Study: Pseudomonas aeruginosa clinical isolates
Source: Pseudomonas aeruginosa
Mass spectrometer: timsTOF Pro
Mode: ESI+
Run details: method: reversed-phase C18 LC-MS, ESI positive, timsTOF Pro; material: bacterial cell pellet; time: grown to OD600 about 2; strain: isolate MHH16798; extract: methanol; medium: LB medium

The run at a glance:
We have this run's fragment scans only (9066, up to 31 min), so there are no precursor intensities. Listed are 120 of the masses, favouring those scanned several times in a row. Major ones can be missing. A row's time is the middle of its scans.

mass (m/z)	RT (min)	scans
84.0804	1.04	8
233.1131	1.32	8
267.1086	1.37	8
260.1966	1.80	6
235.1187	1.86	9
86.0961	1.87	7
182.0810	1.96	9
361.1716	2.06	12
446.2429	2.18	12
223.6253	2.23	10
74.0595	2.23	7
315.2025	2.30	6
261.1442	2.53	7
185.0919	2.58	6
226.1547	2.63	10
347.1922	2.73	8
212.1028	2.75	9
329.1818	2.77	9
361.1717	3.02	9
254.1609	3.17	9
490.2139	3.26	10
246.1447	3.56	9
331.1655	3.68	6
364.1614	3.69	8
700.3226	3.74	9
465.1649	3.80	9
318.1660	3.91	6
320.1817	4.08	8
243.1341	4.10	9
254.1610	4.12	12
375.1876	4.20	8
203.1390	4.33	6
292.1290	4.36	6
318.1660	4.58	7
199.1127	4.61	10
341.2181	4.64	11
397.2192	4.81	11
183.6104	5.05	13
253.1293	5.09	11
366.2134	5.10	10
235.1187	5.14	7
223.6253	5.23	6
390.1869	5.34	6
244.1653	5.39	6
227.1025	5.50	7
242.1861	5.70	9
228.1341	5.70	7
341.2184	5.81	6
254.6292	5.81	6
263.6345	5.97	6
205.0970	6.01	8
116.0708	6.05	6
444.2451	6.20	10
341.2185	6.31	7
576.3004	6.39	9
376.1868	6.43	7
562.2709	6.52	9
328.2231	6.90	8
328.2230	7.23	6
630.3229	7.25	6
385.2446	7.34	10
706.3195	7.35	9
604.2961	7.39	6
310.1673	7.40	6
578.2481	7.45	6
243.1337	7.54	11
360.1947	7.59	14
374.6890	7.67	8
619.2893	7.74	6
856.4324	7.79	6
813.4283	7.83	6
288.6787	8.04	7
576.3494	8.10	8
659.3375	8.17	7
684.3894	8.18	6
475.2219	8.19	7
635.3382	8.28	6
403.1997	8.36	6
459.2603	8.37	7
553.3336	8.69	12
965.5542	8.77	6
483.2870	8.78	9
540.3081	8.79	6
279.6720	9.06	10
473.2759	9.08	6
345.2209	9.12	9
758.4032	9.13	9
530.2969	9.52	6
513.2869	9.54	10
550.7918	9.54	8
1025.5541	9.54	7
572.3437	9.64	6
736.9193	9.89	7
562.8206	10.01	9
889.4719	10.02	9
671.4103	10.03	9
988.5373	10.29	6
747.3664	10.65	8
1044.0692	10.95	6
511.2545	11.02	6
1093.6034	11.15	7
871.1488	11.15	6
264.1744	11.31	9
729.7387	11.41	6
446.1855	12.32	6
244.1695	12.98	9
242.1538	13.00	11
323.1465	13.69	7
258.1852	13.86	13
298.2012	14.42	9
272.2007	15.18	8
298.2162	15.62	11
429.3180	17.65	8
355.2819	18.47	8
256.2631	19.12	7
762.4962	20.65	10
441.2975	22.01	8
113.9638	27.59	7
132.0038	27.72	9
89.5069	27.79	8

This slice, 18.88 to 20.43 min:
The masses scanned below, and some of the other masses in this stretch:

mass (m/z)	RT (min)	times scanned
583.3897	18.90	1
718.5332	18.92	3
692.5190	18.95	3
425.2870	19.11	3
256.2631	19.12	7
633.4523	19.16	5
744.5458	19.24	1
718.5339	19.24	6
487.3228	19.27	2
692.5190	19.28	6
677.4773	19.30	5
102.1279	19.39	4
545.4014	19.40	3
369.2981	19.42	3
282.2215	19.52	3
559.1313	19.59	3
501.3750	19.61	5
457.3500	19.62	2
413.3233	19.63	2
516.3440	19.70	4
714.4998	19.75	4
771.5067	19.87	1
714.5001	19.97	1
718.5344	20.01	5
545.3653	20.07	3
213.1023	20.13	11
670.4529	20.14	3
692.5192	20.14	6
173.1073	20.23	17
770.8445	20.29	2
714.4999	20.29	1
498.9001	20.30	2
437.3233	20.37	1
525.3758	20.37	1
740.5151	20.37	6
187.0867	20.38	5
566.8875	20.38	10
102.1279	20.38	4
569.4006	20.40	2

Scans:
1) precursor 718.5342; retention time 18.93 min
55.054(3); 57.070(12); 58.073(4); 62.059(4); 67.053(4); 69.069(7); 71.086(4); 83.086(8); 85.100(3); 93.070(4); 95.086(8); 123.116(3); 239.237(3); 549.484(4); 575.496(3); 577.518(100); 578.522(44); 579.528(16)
phosphatidylethanolamine; PE 34:1; C39H76NO8P; [M+H]+.
Peaks:
577.518 C37H69O4+
95.086 C7H11+
83.086 C6H11+
71.086 C5H11+
69.069 C5H9+
62.059 C2H8NO+
57.070 C4H9+

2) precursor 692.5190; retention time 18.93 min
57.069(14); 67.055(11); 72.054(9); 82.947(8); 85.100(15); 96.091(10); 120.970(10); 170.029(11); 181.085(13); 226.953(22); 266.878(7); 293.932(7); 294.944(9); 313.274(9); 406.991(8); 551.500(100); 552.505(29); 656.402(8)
phosphatidylethanolamine; PE 32:0; C37H74NO8P; [M+H]+.
Peaks:
313.274 C19H37O3+
181.085 C10H13O3+
57.069 C4H9+

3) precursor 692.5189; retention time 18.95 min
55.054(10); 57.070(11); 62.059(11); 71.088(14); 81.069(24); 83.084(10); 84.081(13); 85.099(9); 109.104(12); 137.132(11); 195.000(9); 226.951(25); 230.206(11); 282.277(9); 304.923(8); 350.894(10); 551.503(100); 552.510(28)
phosphatidylethanolamine; PE 32:0; C37H74NO8P; [M+H]+. Sum composition; the individual chains are not resolved.
Peaks:
551.503 C35H67O4+
137.132 C10H17+
84.081 C5H10N+
81.069 C6H9+
57.070 C4H9+
55.054 C4H7+

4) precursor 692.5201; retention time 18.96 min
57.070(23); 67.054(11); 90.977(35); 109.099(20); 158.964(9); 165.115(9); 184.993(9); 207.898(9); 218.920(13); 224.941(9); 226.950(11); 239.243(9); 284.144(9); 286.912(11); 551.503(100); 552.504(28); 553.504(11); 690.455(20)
[M+H]+ of PE 32:0, C37H74NO8P (rule-based lipid annotation).
Peaks:
551.503 C35H67O4+
67.054 C5H7+
57.070 C4H9+

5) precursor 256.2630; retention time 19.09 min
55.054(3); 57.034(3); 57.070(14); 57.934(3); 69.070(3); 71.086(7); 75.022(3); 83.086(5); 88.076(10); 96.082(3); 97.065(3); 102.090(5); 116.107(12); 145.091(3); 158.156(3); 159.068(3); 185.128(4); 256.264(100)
Ion C16H34NO+, likely [M+H]+ of C16H33NO; structure open. Confidence 0.91.
Peaks:
256.264 precursor
116.107 C6H14NO+
97.065 C6H9O+
96.082 C6H10N+
88.076 C4H10NO+
83.086 C6H11+
71.086 C5H11+
69.070 C5H9+
57.070 C4H9+
57.034 C3H5O+
55.054 C4H7+
Candidates for C16H33NO [M+H]+, with the chance of each:
Palmitamide, CCCCCCCCCCCCCCCC(N)=O, p=0.13
none of these, p=0.87

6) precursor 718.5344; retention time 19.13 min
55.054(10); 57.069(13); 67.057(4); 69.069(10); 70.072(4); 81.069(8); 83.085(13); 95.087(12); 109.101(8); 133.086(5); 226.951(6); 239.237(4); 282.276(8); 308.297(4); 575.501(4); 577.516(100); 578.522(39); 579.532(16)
Fragments are those of a phosphatidylethanolamine. Mass fits PE 34:1, C39H76NO8P, as [M+H]+.
Peaks:
109.101 C8H13+
83.085 C6H11+
81.069 C6H9+
57.069 C4H9+
55.054 C4H7+

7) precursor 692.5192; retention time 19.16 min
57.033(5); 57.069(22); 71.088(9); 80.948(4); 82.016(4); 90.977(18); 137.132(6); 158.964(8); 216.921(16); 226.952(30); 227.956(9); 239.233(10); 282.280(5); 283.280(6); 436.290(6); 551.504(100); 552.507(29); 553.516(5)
phosphatidylethanolamine; PE 32:0; C37H74NO8P; [M+H]+.
Peaks:
551.504 C35H67O4+
282.280 C18H36NO+
137.132 C10H17+
57.069 C4H9+
57.033 C3H5O+

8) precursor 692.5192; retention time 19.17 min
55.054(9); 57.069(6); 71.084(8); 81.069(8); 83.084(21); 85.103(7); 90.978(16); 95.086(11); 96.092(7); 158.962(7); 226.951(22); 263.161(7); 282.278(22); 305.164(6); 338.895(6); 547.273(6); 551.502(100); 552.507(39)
phosphatidylethanolamine; PE 32:0; C37H74NO8P; [M+H]+.
Peaks:
551.502 C35H67O4+
95.086 C7H11+
81.069 C6H9+
57.069 C4H9+
55.054 C4H7+

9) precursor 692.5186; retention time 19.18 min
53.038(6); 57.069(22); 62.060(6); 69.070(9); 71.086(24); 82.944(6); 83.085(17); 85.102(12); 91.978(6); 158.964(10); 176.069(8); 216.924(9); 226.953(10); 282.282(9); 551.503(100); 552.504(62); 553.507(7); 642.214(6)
Fragments are those of a phosphatidylethanolamine. Mass fits PE 32:0, C37H74NO8P, as [M+H]+.
Peaks:
551.503 C35H67O4+
83.085 C6H11+
71.086 C5H11+
69.070 C5H9+
62.060 C2H8NO+
57.069 C4H9+
53.038 C4H5+

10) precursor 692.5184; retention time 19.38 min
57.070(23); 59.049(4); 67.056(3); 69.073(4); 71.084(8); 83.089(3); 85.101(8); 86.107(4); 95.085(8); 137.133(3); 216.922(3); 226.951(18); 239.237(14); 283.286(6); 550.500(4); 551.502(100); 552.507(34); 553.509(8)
Neutral losses: C2H8NO4P to 551.502. Small ions: 95.085 C7H11+, 57.070 C4H9+. No confident formula. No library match.

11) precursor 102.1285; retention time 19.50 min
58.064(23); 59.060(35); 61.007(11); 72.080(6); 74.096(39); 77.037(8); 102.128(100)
Neutral losses: C2H4 to 74.096. Small ions: 74.096 C4H12N+. No confident formula. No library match.

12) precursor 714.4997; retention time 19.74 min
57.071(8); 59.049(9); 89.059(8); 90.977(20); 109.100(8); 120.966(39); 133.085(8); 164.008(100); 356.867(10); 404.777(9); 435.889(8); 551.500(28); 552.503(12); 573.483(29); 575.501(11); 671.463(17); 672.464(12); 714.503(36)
Neutral losses: C2H8NO4P to 573.483. Small ions: 59.049 C3H7O+. No confident formula. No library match.

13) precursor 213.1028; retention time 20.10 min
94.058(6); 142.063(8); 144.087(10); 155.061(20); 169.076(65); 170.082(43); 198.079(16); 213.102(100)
[M+H]+ of Harmine (C13H12N2O); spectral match. COc1ccc2c(c1)[nH]c1c(C)nccc12 Regioisomers cannot be ruled out by MS2.
Peaks:
213.102 precursor
198.079 C12H10N2O+•
169.076 C11H9N2+
155.061 C10H7N2+

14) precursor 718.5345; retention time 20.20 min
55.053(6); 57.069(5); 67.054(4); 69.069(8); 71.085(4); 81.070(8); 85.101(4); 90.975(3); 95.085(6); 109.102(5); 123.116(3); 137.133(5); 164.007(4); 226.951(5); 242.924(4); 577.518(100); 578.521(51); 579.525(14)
[M+H]+ of PE 34:1, C39H76NO8P (rule-based lipid annotation).
Peaks:
577.518 C37H69O4+
137.133 C10H17+
109.102 C8H13+
95.085 C7H11+
81.070 C6H9+
71.085 C5H11+
67.054 C5H7+
57.069 C4H9+
55.053 C4H7+

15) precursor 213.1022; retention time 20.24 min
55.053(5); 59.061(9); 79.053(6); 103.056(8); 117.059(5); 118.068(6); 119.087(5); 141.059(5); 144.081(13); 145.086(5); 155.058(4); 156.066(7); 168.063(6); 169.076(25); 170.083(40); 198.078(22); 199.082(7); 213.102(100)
The ion is C13H13N2O+. This scan alone may not settle the call.

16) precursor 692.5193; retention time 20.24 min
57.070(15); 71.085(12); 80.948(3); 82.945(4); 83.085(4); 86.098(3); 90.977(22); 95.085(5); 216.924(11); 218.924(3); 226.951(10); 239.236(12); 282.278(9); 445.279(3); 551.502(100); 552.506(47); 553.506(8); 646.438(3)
Fragments are those of a phosphatidylethanolamine. Mass fits PE 32:0, C37H74NO8P, as [M+H]+. Sum composition; the individual chains are not resolved.
Peaks:
551.502 C35H67O4+
282.278 C18H36NO+
239.236 C16H31O+
95.085 C7H11+
83.085 C6H11+
71.085 C5H11+
57.070 C4H9+

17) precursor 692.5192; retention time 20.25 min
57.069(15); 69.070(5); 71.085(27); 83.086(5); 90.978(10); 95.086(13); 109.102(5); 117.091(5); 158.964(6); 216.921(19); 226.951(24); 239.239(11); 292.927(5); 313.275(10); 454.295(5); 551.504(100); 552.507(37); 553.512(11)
[M+H]+ of PE 32:0, C37H74NO8P (rule-based lipid annotation). Sum composition; the individual chains are not resolved.
Peaks:
551.504 C35H67O4+
313.275 C22H35N+•
117.091 C6H13O2+
109.102 C8H13+
95.086 C7H11+
83.086 C6H11+
71.085 C5H11+
69.070 C5H9+
57.069 C4H9+

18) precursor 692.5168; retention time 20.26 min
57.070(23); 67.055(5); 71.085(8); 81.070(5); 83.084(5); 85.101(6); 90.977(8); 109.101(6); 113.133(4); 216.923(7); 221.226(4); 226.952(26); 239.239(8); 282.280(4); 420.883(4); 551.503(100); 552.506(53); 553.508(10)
Small ions: 109.101 C8H13+, 85.101 C6H13+, 57.070 C4H9+. No confident formula. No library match.

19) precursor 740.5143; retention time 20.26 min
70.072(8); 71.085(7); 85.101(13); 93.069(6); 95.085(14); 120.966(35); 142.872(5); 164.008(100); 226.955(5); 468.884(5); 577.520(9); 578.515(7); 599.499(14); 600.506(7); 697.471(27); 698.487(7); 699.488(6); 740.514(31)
Small ions: 95.085 C7H11+, 93.069 C7H9+, 85.101 C6H13+. No confident formula. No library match.

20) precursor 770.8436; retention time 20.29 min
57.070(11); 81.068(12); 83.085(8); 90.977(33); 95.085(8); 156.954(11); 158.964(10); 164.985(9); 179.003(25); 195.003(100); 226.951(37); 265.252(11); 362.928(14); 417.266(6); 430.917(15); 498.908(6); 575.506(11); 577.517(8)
Small ions: 95.085 C7H11+, 83.085 C6H11+, 57.070 C4H9+. No confident formula. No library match.

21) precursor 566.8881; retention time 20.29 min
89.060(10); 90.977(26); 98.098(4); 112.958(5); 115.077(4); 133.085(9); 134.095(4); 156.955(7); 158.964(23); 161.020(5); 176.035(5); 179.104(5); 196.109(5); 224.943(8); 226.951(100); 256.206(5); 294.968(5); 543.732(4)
Likely salt cluster ion. This scan alone may not settle the call. Confidence 0.78.

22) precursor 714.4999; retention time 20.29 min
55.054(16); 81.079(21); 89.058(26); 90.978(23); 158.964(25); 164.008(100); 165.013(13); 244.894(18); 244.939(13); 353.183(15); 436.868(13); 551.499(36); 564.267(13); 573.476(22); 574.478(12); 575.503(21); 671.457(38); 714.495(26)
Small ions: 55.054 C4H7+. No confident formula. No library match.

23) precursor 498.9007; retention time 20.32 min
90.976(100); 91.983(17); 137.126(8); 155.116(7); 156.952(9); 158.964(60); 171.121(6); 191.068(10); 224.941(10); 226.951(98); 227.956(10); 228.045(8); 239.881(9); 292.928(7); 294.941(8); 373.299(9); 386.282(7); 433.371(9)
Likely salt cluster ion. Confidence 0.96.

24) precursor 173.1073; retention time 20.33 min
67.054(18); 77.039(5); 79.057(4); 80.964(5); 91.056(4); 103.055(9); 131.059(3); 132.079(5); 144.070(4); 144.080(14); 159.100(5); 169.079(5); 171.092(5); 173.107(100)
The ion is C11H13N2+. Confidence 0.90.
Peaks:
173.107 precursor
144.080 C10H10N+
103.055 C8H7+
77.039 C6H5+
67.054 C5H7+

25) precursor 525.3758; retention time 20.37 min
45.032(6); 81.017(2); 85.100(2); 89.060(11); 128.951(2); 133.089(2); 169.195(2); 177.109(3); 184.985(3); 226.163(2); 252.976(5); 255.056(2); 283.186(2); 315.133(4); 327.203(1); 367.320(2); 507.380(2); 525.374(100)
Small ions: 169.195 C12H25+, 89.060 C4H9O2+. No confident formula. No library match.

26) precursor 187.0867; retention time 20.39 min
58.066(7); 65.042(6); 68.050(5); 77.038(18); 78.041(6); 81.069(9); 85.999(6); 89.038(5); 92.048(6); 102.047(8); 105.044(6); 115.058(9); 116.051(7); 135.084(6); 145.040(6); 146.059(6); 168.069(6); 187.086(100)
The ion is C11H11N2O+. Confidence 0.92.
Peaks:
187.086 precursor
168.069 C11H8N2+•
146.059 C9H8NO+
145.040 C8H5N2O+
105.044 C6H5N2+
102.047 C8H6+•
89.038 C7H5+
77.038 C6H5+
68.050 C4H6N+

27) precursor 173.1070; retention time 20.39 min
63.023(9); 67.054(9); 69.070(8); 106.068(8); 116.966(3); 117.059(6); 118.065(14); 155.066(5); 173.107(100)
The ion is C11H13N2+. Confidence 0.97.
Peaks:
173.107 precursor
118.065 C8H8N+
69.070 C5H9+
67.054 C5H7+
63.023 C5H3+

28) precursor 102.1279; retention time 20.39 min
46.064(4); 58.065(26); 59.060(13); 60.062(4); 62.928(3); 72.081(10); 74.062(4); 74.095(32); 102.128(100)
The ion is C6H16N+. This scan alone may not settle the call.

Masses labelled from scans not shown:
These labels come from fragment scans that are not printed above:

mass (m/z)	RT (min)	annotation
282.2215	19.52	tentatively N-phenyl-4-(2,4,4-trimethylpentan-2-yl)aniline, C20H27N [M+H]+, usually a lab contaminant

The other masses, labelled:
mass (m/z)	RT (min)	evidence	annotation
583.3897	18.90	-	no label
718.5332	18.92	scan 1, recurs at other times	PE 34:1, C39H76NO8P [M+H]+ (perhaps background, or a peak's tail)
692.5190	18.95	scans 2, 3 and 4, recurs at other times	PE 32:0, C37H74NO8P [M+H]+ (perhaps background, or a peak's tail)
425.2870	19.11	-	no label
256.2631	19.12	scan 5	probably C16H33NO [M+H]+
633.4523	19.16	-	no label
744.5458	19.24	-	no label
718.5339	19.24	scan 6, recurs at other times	PE 34:1, C39H76NO8P [M+H]+ (perhaps background, or a peak's tail)
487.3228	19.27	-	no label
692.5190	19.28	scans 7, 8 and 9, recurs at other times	PE 32:0, C37H74NO8P [M+H]+ (perhaps background, or a peak's tail)
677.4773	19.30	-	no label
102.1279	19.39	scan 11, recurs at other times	no label (perhaps background, or a peak's tail)
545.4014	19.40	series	probably an ethoxylated polymer, in a series with steps of C2H4O
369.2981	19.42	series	probably an ethoxylated polymer, in a series with steps of C2H4O
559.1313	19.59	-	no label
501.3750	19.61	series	probably an ethoxylated polymer, in a series with steps of C2H4O
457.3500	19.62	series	probably an ethoxylated polymer, in a series with steps of C2H4O
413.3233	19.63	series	probably an ethoxylated polymer, in a series with steps of C2H4O
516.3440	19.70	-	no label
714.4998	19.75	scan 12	no label
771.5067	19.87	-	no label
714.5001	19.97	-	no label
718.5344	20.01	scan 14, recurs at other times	PE 34:1, C39H76NO8P [M+H]+ (perhaps background, or a peak's tail)
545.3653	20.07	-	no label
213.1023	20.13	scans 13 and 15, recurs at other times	putatively Harmine, C13H12N2O [M+H]+ (perhaps background, or a peak's tail)
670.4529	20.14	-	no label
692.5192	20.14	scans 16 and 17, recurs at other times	PE 32:0, C37H74NO8P [M+H]+ (perhaps background, or a peak's tail)
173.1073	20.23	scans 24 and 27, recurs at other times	C11H13N2+ (perhaps background, or a peak's tail)
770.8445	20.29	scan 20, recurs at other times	no label (perhaps background, or a peak's tail)
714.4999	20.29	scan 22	no label
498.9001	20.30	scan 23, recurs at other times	probably a salt cluster ion (perhaps background, or a peak's tail)
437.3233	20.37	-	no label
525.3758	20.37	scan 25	no label
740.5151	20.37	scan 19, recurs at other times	no label (perhaps background, or a peak's tail)
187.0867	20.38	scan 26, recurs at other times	C11H11N2O+ (perhaps background, or a peak's tail)
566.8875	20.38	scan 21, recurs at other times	probably a salt cluster ion (perhaps background, or a peak's tail)
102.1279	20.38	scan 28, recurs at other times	probably C6H16N+ (perhaps background, or a peak's tail)
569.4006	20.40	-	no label